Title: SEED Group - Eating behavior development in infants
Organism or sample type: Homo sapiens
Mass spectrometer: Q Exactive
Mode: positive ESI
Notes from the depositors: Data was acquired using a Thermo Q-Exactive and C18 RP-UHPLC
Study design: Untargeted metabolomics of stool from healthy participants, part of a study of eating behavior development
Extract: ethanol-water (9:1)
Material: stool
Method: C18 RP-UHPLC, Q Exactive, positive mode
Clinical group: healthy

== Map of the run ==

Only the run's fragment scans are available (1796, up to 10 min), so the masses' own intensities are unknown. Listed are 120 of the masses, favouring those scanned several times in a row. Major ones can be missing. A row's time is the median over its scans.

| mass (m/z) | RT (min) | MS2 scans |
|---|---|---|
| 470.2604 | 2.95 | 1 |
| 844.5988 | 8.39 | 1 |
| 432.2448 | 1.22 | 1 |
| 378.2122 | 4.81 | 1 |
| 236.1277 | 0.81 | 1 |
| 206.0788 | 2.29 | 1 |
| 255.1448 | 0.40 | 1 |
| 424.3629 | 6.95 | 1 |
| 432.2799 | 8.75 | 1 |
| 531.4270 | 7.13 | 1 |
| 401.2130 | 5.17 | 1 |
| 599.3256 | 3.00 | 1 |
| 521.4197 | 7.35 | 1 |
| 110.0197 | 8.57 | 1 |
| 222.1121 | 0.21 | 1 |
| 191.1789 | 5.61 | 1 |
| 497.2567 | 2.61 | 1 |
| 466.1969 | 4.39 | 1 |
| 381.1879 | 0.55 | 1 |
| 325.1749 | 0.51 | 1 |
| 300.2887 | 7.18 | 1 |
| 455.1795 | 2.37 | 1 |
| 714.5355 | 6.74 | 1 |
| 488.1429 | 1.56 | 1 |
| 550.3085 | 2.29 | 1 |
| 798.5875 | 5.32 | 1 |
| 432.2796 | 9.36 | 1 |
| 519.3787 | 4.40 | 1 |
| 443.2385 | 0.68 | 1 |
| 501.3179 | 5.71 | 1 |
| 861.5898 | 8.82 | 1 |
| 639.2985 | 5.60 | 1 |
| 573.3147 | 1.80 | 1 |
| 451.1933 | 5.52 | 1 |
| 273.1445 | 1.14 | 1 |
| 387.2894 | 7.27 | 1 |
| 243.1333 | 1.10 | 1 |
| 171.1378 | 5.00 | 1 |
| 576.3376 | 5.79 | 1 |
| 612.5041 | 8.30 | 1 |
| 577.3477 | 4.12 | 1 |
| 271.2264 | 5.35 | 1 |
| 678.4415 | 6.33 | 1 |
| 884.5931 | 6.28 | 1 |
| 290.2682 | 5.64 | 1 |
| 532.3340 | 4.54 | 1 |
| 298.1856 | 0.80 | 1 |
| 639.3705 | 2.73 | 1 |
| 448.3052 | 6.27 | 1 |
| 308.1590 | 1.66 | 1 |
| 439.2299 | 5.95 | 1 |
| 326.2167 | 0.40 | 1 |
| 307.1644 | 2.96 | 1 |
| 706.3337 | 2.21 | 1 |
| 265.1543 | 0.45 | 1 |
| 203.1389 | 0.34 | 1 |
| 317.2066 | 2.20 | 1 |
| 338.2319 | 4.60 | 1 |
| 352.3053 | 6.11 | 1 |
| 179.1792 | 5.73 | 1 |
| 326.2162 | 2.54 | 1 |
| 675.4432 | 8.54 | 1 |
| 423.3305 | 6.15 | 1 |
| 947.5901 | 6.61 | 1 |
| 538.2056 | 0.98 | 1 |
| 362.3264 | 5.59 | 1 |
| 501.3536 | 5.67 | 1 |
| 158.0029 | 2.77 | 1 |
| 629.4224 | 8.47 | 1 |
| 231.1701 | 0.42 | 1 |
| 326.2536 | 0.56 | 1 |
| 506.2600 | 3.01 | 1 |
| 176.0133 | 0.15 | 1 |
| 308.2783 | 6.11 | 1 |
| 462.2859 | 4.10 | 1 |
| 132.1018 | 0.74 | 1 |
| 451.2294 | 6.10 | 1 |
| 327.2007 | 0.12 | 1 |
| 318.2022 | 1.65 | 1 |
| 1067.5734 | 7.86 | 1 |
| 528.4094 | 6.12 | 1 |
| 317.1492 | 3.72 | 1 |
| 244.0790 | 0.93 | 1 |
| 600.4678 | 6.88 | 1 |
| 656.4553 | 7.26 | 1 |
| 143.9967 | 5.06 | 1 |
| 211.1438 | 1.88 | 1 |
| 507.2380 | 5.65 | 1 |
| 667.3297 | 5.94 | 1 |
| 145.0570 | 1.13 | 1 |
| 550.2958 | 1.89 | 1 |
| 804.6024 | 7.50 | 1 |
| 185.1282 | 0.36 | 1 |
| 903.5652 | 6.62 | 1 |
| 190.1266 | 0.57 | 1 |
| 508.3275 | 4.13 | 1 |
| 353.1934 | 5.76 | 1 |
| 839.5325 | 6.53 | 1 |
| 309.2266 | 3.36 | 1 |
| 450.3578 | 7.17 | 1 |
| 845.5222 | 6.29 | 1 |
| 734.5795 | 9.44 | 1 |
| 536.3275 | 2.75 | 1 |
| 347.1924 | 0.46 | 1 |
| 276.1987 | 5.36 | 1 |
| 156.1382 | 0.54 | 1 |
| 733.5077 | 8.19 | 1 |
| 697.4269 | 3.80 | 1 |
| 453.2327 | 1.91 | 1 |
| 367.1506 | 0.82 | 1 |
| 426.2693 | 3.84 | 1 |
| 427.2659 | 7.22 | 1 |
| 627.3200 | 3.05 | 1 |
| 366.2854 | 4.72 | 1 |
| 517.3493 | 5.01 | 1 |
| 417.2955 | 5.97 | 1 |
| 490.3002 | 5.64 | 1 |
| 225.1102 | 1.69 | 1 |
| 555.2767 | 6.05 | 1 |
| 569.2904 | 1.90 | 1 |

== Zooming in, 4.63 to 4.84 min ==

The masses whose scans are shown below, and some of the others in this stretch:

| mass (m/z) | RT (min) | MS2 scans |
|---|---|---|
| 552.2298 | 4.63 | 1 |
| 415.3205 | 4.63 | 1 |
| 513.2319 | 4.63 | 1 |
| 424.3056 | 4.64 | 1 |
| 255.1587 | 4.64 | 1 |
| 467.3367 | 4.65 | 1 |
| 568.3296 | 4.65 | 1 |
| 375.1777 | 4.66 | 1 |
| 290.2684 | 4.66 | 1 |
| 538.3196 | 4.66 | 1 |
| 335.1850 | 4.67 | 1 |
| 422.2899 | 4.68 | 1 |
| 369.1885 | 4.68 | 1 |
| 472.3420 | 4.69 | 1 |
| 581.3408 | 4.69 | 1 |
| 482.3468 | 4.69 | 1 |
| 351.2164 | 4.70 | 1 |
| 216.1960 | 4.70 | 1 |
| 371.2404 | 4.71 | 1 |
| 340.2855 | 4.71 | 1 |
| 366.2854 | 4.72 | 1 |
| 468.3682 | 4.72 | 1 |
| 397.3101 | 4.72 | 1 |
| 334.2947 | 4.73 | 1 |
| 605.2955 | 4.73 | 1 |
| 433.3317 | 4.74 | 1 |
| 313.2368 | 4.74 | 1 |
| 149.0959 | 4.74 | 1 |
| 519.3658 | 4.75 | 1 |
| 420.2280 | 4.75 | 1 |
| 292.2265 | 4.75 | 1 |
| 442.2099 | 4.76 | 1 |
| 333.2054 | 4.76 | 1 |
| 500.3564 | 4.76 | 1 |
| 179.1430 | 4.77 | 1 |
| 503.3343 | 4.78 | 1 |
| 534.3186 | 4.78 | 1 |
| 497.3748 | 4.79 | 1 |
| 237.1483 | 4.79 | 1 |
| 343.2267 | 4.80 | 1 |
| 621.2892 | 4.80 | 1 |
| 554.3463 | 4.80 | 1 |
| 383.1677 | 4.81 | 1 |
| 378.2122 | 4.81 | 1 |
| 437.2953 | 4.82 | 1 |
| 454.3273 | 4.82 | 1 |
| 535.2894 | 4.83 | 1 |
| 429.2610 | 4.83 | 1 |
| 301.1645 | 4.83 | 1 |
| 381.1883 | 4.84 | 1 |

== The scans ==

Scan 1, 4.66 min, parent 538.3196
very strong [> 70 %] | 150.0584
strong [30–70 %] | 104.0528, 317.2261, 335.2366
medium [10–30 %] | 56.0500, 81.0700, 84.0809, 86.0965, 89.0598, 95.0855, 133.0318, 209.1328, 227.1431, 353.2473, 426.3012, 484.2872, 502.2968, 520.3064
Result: Level 3: related to the [M+H]+ ion of Met-bMCA, CSCCC(NC(=O)CCC(C)C1CCC2C3C(O)C(O)C4CC(O)CCC4(C)C3CCC12C)C(=O)O, with -H2 (-2.0157 Da). So [M+H]+ of C29H47NO6S. The scaffold is a hypothesis.
Fragment ions: 520.3064 C29H46NO5S+ (H2O lost); 502.2968 C29H44NO4S+ (2 H2O lost); 484.2872 C29H42NO3S+ (3 H2O lost); 353.2473 C24H33O2+; 227.1431 C16H19O+; 209.1328 C16H17+; 150.0584 C5H12NO2S+; 133.0318 C5H9O2S+; 104.0528 C4H10NS+; 95.0855 C7H11+; 81.0700 C6H9+

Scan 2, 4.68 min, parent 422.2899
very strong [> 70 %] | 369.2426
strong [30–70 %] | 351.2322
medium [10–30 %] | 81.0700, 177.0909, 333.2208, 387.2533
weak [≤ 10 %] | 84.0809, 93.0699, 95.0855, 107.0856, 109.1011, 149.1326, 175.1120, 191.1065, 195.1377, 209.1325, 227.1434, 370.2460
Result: Composition C24H40NO5+; not identified further. Estimated probability 1.00. Likely class: Steroids and steroid derivatives.
Fragment ions: 387.2533 C24H35O4+ (H2O + NH3 lost); 369.2426 C24H33O3+ (2 H2O + NH3 lost); 351.2322 C24H31O2+; 333.2208 C24H29O+; 227.1434 C16H19O+; 209.1325 C16H17+; 195.1377 C12H19O2+; 191.1065 C12H15O2+; 177.0909 C11H13O2+; 175.1120 C12H15O+; 149.1326 C11H17+; 109.1011 C8H13+; 107.0856 C8H11+; 95.0855 C7H11+; 93.0699 C7H9+; 81.0700 C6H9+

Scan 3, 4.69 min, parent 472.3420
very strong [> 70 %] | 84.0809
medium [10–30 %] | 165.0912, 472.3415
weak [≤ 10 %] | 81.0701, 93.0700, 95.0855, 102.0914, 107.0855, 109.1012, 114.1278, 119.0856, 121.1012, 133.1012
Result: Composition C29H46NO4+; not identified further. Estimated probability 1.00.
Fragment ions: 472.3415 precursor; 165.0912 C10H13O2+; 121.1012 C9H13+; 119.0856 C9H11+; 114.1278 C7H16N+; 109.1012 C8H13+; 107.0855 C8H11+; 102.0914 C5H12NO+; 95.0855 C7H11+; 93.0700 C7H9+; 84.0809 C5H10N+; 81.0701 C6H9+

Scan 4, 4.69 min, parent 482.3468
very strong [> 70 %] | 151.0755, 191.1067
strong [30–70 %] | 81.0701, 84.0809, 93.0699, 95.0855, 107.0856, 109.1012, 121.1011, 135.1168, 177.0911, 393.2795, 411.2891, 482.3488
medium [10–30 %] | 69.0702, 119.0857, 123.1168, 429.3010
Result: Composition C27H48NO6+; not identified further. Estimated probability 0.92.
Fragment ions: 482.3488 precursor; 429.3010 C27H41O4+ (2 H2O + NH3 lost); 411.2891 C27H39O3+; 393.2795 C27H37O2+; 191.1067 C12H15O2+; 177.0911 C11H13O2+; 151.0755 C9H11O2+; 135.1168 C10H15+; 123.1168 C9H15+; 121.1011 C9H13+; 119.0857 C9H11+; 109.1012 C8H13+; 107.0856 C8H11+; 95.0855 C7H11+; 93.0699 C7H9+; 81.0701 C6H9+; 69.0702 C5H9+

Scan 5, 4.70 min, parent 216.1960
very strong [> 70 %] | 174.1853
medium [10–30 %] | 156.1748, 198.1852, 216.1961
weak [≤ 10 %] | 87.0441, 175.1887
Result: Composition C12H26NO2+; not identified further. Estimated probability 1.00. Likely class: Carboxylic acids and derivatives.
Fragment ions: 216.1961 precursor; 198.1852 C12H24NO+ (H2O lost); 174.1853 C10H24NO+ (C2H2O lost); 156.1748 C10H22N+ (C2H4O2 lost); 87.0441 C4H7O2+ (C8H19N lost)

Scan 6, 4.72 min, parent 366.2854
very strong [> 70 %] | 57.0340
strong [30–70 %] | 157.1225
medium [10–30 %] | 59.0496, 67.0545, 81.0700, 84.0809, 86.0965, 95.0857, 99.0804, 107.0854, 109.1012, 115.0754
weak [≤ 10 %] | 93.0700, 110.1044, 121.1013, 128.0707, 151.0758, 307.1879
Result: Composition C18H40NO6+; not identified further. Estimated probability 0.91.
Fragment ions: 157.1225 C9H17O2+; 151.0758 C9H11O2+; 121.1013 C9H13+; 115.0754 C6H11O2+; 109.1012 C8H13+; 107.0854 C8H11+; 99.0804 C6H11O+; 95.0857 C7H11+; 93.0700 C7H9+; 81.0700 C6H9+; 67.0545 C5H7+; 59.0496 C3H7O+; 57.0340 C3H5O+

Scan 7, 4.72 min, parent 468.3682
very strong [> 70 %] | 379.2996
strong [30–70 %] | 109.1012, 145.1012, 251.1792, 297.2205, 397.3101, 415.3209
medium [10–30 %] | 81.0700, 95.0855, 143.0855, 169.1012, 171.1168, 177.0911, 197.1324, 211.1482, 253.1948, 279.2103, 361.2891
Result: C27H50NO5+; most likely C27H46O5 as [M+NH4]+. No structure assigned. Estimated probability 0.95. Likely class: Steroids and steroid derivatives.
Fragment ions: 415.3209 C27H43O3+ (2 H2O + NH3 lost); 397.3101 C27H41O2+; 379.2996 C27H39O+; 253.1948 C19H25+; 251.1792 C19H23+; 211.1482 C16H19+; 197.1324 C15H17+; 177.0911 C11H13O2+; 171.1168 C13H15+; 169.1012 C13H13+; 145.1012 C11H13+; 143.0855 C11H11+; 109.1012 C8H13+; 95.0855 C7H11+; 81.0700 C6H9+

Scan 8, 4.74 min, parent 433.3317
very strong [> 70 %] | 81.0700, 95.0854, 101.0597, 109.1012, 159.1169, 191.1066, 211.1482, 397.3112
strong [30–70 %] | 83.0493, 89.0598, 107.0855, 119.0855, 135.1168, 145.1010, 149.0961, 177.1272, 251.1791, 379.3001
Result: Appears at about the same time as scan 7, and together they fit one molecule, C27H46O5, as [M+NH4]+ there and [M+H-H2O]+ here. The ion is then C27H45O4+.
Fragment ions: 397.3112 C27H41O2+ (2 H2O lost); 379.3001 C27H39O+ (3 H2O lost); 211.1482 C16H19+; 191.1066 C12H15O2+; 177.1272 C12H17O+; 159.1169 C12H15+; 149.0961 C10H13O+; 145.1010 C11H13+; 135.1168 C10H15+; 119.0855 C9H11+; 109.1012 C8H13+; 107.0855 C8H11+; 101.0597 C5H9O2+; 95.0854 C7H11+; 83.0493 C5H7O+; 81.0700 C6H9+

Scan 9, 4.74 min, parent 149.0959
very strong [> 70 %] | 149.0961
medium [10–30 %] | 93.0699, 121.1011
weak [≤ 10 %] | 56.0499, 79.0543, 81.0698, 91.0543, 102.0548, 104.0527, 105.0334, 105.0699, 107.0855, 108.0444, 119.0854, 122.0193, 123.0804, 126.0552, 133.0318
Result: Composition C10H13O+; not identified further. Estimated probability 1.00.
Structure candidates for C10H12O [M+H]+, most likely first: Mesitaldehyde, Cc1cc(C)c(C=O)c(C)c1: 9%; Cuminaldehyde, CC(C)c1ccc(C=O)cc1: 3%; 2,4,5-trimethylbenzaldehyde, Cc1cc(C)c(C=O)cc1C: 3%; something else: 85%
Fragment ions: 149.0961 precursor; 123.0804 C8H11O+ (C2H2 lost); 121.1011 C9H13+ (CO lost); 119.0854 C9H11+ (CH2O lost); 107.0855 C8H11+ (C2H2O lost); 105.0699 C8H9+ (C2H4O lost); 105.0334 C7H5O+ (C3H8 lost); 93.0699 C7H9+ (C3H4O lost); 91.0543 C7H7+ (C3H6O lost); 81.0698 C6H9+ (C4H4O lost); 79.0543 C6H7+ (C4H6O lost)

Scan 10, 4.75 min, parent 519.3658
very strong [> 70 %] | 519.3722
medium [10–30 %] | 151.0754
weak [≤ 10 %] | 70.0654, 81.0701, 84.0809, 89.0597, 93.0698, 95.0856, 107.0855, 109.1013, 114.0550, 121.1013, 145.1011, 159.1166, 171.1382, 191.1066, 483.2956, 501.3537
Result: Fragments with one fitting formula: 171.1382 C10H19O2+, 159.1166 C12H15+, 145.1011 C11H13+, 121.1013 C9H13+, 114.0550 C5H8NO2+, 109.1013 C8H13+, 107.0855 C8H11+, 95.0856 C7H11+, 93.0698 C7H9+, 89.0597 C4H9O2+, 84.0809 C5H10N+, 81.0701 C6H9+, 70.0654 C4H8N+. Possible markers: 89.0597 (polyethylene glycol unit), 84.0809 (lysine or pipecolate immonium), 70.0654 (proline immonium). Formula: undetermined. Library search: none.

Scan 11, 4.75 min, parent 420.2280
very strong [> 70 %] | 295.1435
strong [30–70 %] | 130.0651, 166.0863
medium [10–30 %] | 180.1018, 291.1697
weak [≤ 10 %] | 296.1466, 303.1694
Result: Tentative composition C25H30N3O3+. Estimated probability 0.61.
Fragment ions: 303.1694 C17H23N2O3+ (C8H7N lost); 295.1435 C18H19N2O2+ (C7H11NO lost); 291.1697 C16H23N2O3+ (C9H7N lost); 180.1018 C10H14NO2+; 166.0863 C9H12NO2+; 130.0651 C9H8N+

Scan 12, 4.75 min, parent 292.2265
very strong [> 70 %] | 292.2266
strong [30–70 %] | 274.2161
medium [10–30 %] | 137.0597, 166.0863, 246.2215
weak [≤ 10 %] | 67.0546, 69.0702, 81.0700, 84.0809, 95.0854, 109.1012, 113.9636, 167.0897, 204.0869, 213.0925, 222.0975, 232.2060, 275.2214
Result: Composition C18H30NO2+; not identified further. Estimated probability 0.98.
Structure candidates for C18H29NO2 [M+H]+, most likely first: CCCCCC=CCCCNCCc1ccc(O)c(O)c1: 18%; something else: 82%
Fragment ions: 292.2266 precursor; 274.2161 C18H28NO+ (H2O lost); 246.2215 C17H28N+ (CH2O2 lost); 232.2060 C16H26N+ (C2H4O2 lost); 166.0863 C9H12NO2+ (C9H18 lost); 137.0597 C8H9O2+ (C10H21N lost); 109.1012 C8H13+ (C10H17NO2 lost); 95.0854 C7H11+ (C11H19NO2 lost); 84.0809 C5H10N+; 81.0700 C6H9+; 69.0702 C5H9+; 67.0546 C5H7+

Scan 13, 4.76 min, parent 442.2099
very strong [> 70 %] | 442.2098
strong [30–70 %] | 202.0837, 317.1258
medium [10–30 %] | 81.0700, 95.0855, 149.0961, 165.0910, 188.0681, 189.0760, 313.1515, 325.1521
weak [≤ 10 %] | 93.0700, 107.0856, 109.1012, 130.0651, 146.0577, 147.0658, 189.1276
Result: C25H29N3NaO3+; most likely C25H29N3O3 as [M+Na]+. No structure assigned. Estimated probability 0.71.
Fragment ions: 442.2098 precursor; 325.1521 C17H22N2NaO3+ (C8H7N lost); 317.1258 C18H18N2NaO2+ (C7H11NO lost); 313.1515 C16H22N2NaO3+ (C9H7N lost); 202.0837 C10H13NNaO2+; 189.1276 C13H17O+; 189.0760 C9H12NNaO2+•; 188.0681 C9H11NNaO2+; 165.0910 C10H13O2+; 149.0961 C10H13O+; 146.0577 C7H9NNaO+; 130.0651 C9H8N+; 109.1012 C8H13+; 107.0856 C8H11+; 95.0855 C7H11+; 93.0700 C7H9+; 81.0700 C6H9+

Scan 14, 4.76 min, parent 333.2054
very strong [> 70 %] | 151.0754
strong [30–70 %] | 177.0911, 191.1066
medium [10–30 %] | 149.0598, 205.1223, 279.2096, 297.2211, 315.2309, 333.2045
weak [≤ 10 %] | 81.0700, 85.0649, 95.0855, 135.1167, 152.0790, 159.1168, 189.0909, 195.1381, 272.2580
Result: C20H29O4+; most likely C20H28O4 as [M+H]+. No structure assigned. Estimated probability 0.89.
Structure candidates for C20H28O4 [M+H]+, most likely first: 7'-carboxy-gamma-tocotrienol, CC(=CCCC1(C)CCc2cc(O)c(C)c(C)c2O1)CCC(=O)O: 39%; CCOC(=O)C(C)=CCCC1(C)CCc2cc(O)c(C)c(C)c2O1: 11%; something else: 50%
Fragment ions: 333.2045 precursor; 205.1223 C13H17O2+ (C7H12O2 lost); 195.1381 C12H19O2+ (C8H10O2 lost); 191.1066 C12H15O2+ (C8H14O2 lost); 189.0909 C12H13O2+ (C8H16O2 lost); 177.0911 C11H13O2+ (C9H16O2 lost); 159.1168 C12H15+ (C8H14O4 lost); 151.0754 C9H11O2+ (C11H18O2 lost); 149.0598 C9H9O2+ (C11H20O2 lost); 135.1167 C10H15+ (C10H14O4 lost); 95.0855 C7H11+; 85.0649 C5H9O+; 81.0700 C6H9+

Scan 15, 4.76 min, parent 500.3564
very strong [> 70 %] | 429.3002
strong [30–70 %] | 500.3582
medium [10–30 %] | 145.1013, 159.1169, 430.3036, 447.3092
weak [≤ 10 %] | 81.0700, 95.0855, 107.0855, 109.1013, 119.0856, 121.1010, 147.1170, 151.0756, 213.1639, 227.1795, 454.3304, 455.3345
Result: Composition C27H50NO7+; not identified further. Estimated probability 0.97. Likely class: Steroids and steroid derivatives.
Fragment ions: 500.3582 precursor; 455.3345 C26H47O6+ (CH3NO lost); 447.3092 C27H43O5+ (2 H2O + NH3 lost); 429.3002 C27H41O4+; 227.1795 C17H23+; 213.1639 C16H21+; 159.1169 C12H15+; 151.0756 C9H11O2+; 147.1170 C11H15+; 145.1013 C11H13+; 121.1010 C9H13+; 119.0856 C9H11+; 109.1013 C8H13+; 107.0855 C8H11+; 95.0855 C7H11+; 81.0700 C6H9+

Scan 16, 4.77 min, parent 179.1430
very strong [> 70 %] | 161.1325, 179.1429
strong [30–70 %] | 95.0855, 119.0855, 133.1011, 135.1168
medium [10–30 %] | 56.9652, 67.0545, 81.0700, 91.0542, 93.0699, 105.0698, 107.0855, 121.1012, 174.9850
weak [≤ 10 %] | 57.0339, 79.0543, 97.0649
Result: Composition C12H19O+; not identified further. Estimated probability 1.00.
Fragment ions: 179.1429 precursor; 161.1325 C12H17+ (H2O lost); 135.1168 C10H15+ (C2H4O lost); 121.1012 C9H13+ (C3H6O lost); 119.0855 C9H11+ (C3H8O lost); 107.0855 C8H11+ (C4H8O lost); 105.0698 C8H9+ (C4H10O lost); 97.0649 C6H9O+ (C6H10 lost); 95.0855 C7H11+ (C5H8O lost); 93.0699 C7H9+ (C5H10O lost); 91.0542 C7H7+ (C5H12O lost); 81.0700 C6H9+ (C6H10O lost); 79.0543 C6H7+ (C6H12O lost); 67.0545 C5H7+ (C7H12O lost); 57.0339 C3H5O+ (C9H14 lost)

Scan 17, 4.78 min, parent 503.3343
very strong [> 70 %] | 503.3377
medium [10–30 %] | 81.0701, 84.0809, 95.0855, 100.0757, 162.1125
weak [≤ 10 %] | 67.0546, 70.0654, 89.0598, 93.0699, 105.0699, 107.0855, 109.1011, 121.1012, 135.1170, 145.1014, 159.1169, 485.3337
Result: Fragments with one fitting formula: 162.1125 C7H16NO3+, 159.1169 C12H15+, 145.1014 C11H13+, 135.1170 C10H15+, 121.1012 C9H13+, 109.1011 C8H13+, 107.0855 C8H11+, 105.0699 C8H9+, 100.0757 C5H10NO+, 95.0855 C7H11+, 93.0699 C7H9+, 89.0598 C4H9O2+, 84.0809 C5H10N+, 81.0701 C6H9+, 70.0654 C4H8N+, 67.0546 C5H7+. Possible markers: 89.0598 (polyethylene glycol unit), 84.0809 (lysine or pipecolate immonium), 70.0654 (proline immonium). Formula: undetermined. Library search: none.

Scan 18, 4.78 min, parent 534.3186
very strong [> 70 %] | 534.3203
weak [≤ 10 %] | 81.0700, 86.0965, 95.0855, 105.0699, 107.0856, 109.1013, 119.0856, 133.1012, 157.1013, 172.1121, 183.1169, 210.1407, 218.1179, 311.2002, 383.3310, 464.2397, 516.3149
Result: Fragments with one fitting formula: 172.1121 C12H14N+, 157.1013 C12H13+, 119.0856 C9H11+, 109.1013 C8H13+, 107.0856 C8H11+, 105.0699 C8H9+, 95.0855 C7H11+, 86.0965 C5H12N+, 81.0700 C6H9+. Possible markers: 86.0965 (leucine or isoleucine immonium). Ranked ion formulas (unconfirmed): C26H49NO8P+, score 0.42. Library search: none.

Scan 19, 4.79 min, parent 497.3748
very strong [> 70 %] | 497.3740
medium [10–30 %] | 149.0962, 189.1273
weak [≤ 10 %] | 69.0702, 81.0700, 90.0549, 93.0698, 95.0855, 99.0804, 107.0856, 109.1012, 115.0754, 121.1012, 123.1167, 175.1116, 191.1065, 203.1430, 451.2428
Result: Fragments with one fitting formula: 149.0962 C10H13O+, 123.1167 C9H15+, 121.1012 C9H13+, 115.0754 C6H11O2+, 109.1012 C8H13+, 107.0856 C8H11+, 99.0804 C6H11O+, 95.0855 C7H11+, 93.0698 C7H9+, 90.0549 C3H8NO2+, 81.0700 C6H9+, 69.0702 C5H9+. Ranked ion formulas (unconfirmed): C31H49N2O3+, score 0.32. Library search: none.

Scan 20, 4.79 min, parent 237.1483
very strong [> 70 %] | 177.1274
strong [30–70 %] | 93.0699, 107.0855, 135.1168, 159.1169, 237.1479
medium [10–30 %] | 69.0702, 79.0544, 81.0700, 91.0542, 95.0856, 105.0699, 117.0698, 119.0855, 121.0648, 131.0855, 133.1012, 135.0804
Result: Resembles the [M+H]+ spectrum of Jasmonic acid (CCC=CCC1C(=O)CCC1CC(=O)O, m/z 211.1329); the precursor differs by +C2H2. Formula C14H20O3, [M+H]+. The link is tentative.
Fragment ions: 237.1479 precursor; 177.1274 C12H17O+ (C2H4O2 lost); 159.1169 C12H15+ (C2H6O3 lost); 135.1168 C10H15+ (C4H6O3 lost); 135.0804 C9H11O+ (C5H10O2 lost); 131.0855 C10H11+ (C4H10O3 lost); 121.0648 C8H9O+ (C6H12O2 lost); 119.0855 C9H11+ (C5H10O3 lost); 117.0698 C9H9+ (C5H12O3 lost); 107.0855 C8H11+ (C6H10O3 lost); 105.0699 C8H9+ (C6H12O3 lost); 95.0856 C7H11+ (C7H10O3 lost); 93.0699 C7H9+ (C7H12O3 lost); 91.0542 C7H7+ (C7H14O3 lost); 81.0700 C6H9+ (C8H12O3 lost); 79.0544 C6H7+ (C8H14O3 lost); 69.0702 C5H9+ (C9H12O3 lost)

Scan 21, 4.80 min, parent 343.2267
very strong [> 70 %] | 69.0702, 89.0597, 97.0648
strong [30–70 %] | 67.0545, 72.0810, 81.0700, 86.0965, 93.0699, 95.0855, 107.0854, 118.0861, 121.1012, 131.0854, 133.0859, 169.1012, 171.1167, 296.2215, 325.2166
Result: Neutral losses: H2O to 325.2166. Fragments with one fitting formula: 171.1167 C13H15+, 169.1012 C13H13+, 131.0854 C10H11+, 121.1012 C9H13+, 118.0861 C5H12NO2+, 107.0854 C8H11+, 97.0648 C6H9O+, 95.0855 C7H11+, 93.0699 C7H9+, 89.0597 C4H9O2+, 86.0965 C5H12N+, 81.0700 C6H9+, 72.0810 C4H10N+, 69.0702 C5H9+, 67.0545 C5H7+. Possible markers: 89.0597 (polyethylene glycol unit), 86.0965 (leucine or isoleucine immonium). Formula: undetermined. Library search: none.

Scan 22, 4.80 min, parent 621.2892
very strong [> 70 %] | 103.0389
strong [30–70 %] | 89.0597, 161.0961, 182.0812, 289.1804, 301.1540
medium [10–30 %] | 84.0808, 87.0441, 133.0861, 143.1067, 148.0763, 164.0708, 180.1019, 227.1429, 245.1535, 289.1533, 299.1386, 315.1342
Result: Fragments with one fitting formula: 143.1067 C8H15O2+, 103.0389 C4H7O3+, 89.0597 C4H9O2+, 87.0441 C4H7O2+, 84.0808 C5H10N+. Possible markers: 89.0597 (polyethylene glycol unit). Formula: undetermined. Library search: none.

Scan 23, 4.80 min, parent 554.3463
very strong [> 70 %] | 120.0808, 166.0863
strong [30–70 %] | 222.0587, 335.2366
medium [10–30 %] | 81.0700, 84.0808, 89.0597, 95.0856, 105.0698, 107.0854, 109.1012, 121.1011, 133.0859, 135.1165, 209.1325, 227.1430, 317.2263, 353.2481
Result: C33H48NO6+; most likely C33H47NO6 as [M+H]+. No structure assigned. Estimated probability 0.92. Likely class: Steroids and steroid derivatives.
Structure candidates for C33H47NO6 [M+H]+, most likely first: CC(CCC(=O)NC(Cc1ccccc1)C(=O)O)C1CCC2C3C(=O)CC4CC(O)CCC4(C)C3CC(O)C12C (in silico): 13%; something else: 87%
Fragment ions: 353.2481 C24H33O2+; 335.2366 C24H31O+; 317.2263 C24H29+; 227.1430 C16H19O+; 209.1325 C16H17+; 166.0863 C9H12NO2+; 135.1165 C10H15+; 121.1011 C9H13+; 120.0808 C8H10N+; 109.1012 C8H13+; 107.0854 C8H11+; 105.0698 C8H9+; 95.0856 C7H11+; 84.0808 C5H10N+; 81.0700 C6H9+

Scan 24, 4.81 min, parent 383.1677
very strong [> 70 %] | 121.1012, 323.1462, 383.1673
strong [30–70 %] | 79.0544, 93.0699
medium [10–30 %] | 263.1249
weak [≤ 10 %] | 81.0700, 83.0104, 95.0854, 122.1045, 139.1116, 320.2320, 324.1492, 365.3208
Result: C17H28NaO8+; most likely C17H28O8 as [M+Na]+. No structure assigned. Estimated probability 0.95. Likely class: Carboxylic acids and derivatives.
Structure candidates for C17H28O8 [M+Na]+, most likely first: 4,6,8-triacetyloxynonan-2-yl acetate, CC(=O)OC(C)CC(CC(CC(C)OC(C)=O)OC(C)=O)OC(C)=O: 6%; [(2R,3R,4R,5S)-3,4,5-triacetyloxynonan-2-yl] acetate, CCCCC(OC(C)=O)C(OC(C)=O)C(OC(C)=O)C(C)OC(C)=O: 4%; something else: 90%
Fragment ions: 383.1673 precursor; 323.1462 C15H24NaO6+ (C2H4O2 lost); 263.1249 C13H20NaO4+ (C4H8O4 lost); 139.1116 C9H15O+; 121.1012 C9H13+; 95.0854 C7H11+; 93.0699 C7H9+; 83.0104 C2H4NaO2+; 81.0700 C6H9+; 79.0544 C6H7+

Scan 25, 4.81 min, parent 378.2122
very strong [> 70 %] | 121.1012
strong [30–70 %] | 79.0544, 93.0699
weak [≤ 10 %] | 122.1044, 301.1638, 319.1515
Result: Appears at about the same time as scan 24, and together they fit one molecule, C17H28O8, as [M+Na]+ there and [M+NH4]+ here. The ion is then C17H32NO8+.
Structure candidates for C17H28O8 [M+NH4]+, most likely first: 4,6,8-triacetyloxynonan-2-yl acetate, CC(=O)OC(C)CC(CC(CC(C)OC(C)=O)OC(C)=O)OC(C)=O: 21%; [5-acetyloxy-3,3-bis(2-acetyloxyethyl)pentyl] acetate, CC(=O)OCCC(CCOC(C)=O)(CCOC(C)=O)CCOC(C)=O: 14%; [(2R,3R,4R,5S)-3,4,5-triacetyloxynonan-2-yl] acetate, CCCCC(OC(C)=O)C(OC(C)=O)C(OC(C)=O)C(C)OC(C)=O: 6%; something else: 59%
Fragment ions: 301.1638 C15H25O6+ (C2H7NO2 lost); 121.1012 C9H13+; 93.0699 C7H9+; 79.0544 C6H7+

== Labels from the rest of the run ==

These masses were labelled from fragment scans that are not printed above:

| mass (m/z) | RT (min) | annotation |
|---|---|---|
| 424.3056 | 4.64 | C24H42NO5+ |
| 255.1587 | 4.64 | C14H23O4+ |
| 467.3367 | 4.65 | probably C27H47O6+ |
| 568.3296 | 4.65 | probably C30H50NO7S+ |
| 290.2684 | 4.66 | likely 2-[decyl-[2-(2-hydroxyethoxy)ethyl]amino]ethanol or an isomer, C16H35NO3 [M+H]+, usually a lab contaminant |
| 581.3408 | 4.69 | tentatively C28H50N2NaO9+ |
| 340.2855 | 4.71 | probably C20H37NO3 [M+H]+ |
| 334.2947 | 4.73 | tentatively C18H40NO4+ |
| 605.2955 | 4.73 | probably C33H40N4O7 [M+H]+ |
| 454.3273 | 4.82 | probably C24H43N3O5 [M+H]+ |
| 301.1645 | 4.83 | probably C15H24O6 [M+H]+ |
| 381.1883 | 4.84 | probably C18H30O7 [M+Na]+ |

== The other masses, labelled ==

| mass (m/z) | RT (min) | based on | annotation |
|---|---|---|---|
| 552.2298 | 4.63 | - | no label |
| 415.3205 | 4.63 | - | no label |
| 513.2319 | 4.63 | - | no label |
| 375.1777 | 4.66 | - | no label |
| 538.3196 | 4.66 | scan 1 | probably C29H47NO6S [M+H]+ |
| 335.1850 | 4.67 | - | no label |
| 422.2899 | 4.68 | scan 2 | C24H40NO5+ |
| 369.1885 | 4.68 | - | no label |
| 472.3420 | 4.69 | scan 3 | C29H46NO4+ |
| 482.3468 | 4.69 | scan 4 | C27H48NO6+ |
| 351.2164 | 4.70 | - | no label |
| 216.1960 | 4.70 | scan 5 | C12H26NO2+ |
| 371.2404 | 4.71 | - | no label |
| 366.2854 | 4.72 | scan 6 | C18H40NO6+ |
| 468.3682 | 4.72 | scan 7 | probably C27H46O5 [M+NH4]+ |
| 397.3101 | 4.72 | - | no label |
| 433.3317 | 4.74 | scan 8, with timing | probably [M+H-H2O]+ of the molecule that gives 468.3682 (C27H46O5) |
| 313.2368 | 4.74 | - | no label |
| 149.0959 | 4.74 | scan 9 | C10H13O+ |
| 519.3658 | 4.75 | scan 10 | no label |
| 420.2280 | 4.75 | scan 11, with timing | probably [M+H]+ of the molecule that gives 442.2099 (C25H29N3O3) |
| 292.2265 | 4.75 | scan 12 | C18H30NO2+ |
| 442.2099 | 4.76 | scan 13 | probably C25H29N3O3 [M+Na]+ |
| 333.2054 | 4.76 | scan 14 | probably C20H28O4 [M+H]+ |
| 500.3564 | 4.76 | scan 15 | C27H50NO7+ |
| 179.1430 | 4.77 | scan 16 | C12H19O+ |
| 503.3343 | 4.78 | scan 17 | no label |
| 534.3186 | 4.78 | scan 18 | no label |
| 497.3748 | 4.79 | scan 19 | no label |
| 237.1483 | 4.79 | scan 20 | probably C14H20O3 [M+H]+ |
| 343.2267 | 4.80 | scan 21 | no label |
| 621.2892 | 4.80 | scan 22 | no label |
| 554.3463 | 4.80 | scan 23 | probably C33H47NO6 [M+H]+ |
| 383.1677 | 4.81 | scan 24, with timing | probably [M+Na]+ of the molecule that gives 378.2122 (C17H28O8) |
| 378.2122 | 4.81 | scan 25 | probably C17H28O8 [M+NH4]+ |
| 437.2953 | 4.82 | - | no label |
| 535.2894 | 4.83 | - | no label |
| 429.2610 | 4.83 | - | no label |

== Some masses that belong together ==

- At 4.72 min, 2 masses probably come from one molecule, C27H46O5: 468.3682 [M+NH4]+ and 433.3317 [M+H-H2O]+.
- At 4.76 min, 2 masses probably come from one molecule, C25H29N3O3: 442.2099 [M+Na]+ and 420.2280 [M+H]+.
- At 4.81 min, 2 masses probably come from one molecule, C17H28O8: 378.2122 [M+NH4]+ and 383.1677 [M+Na]+.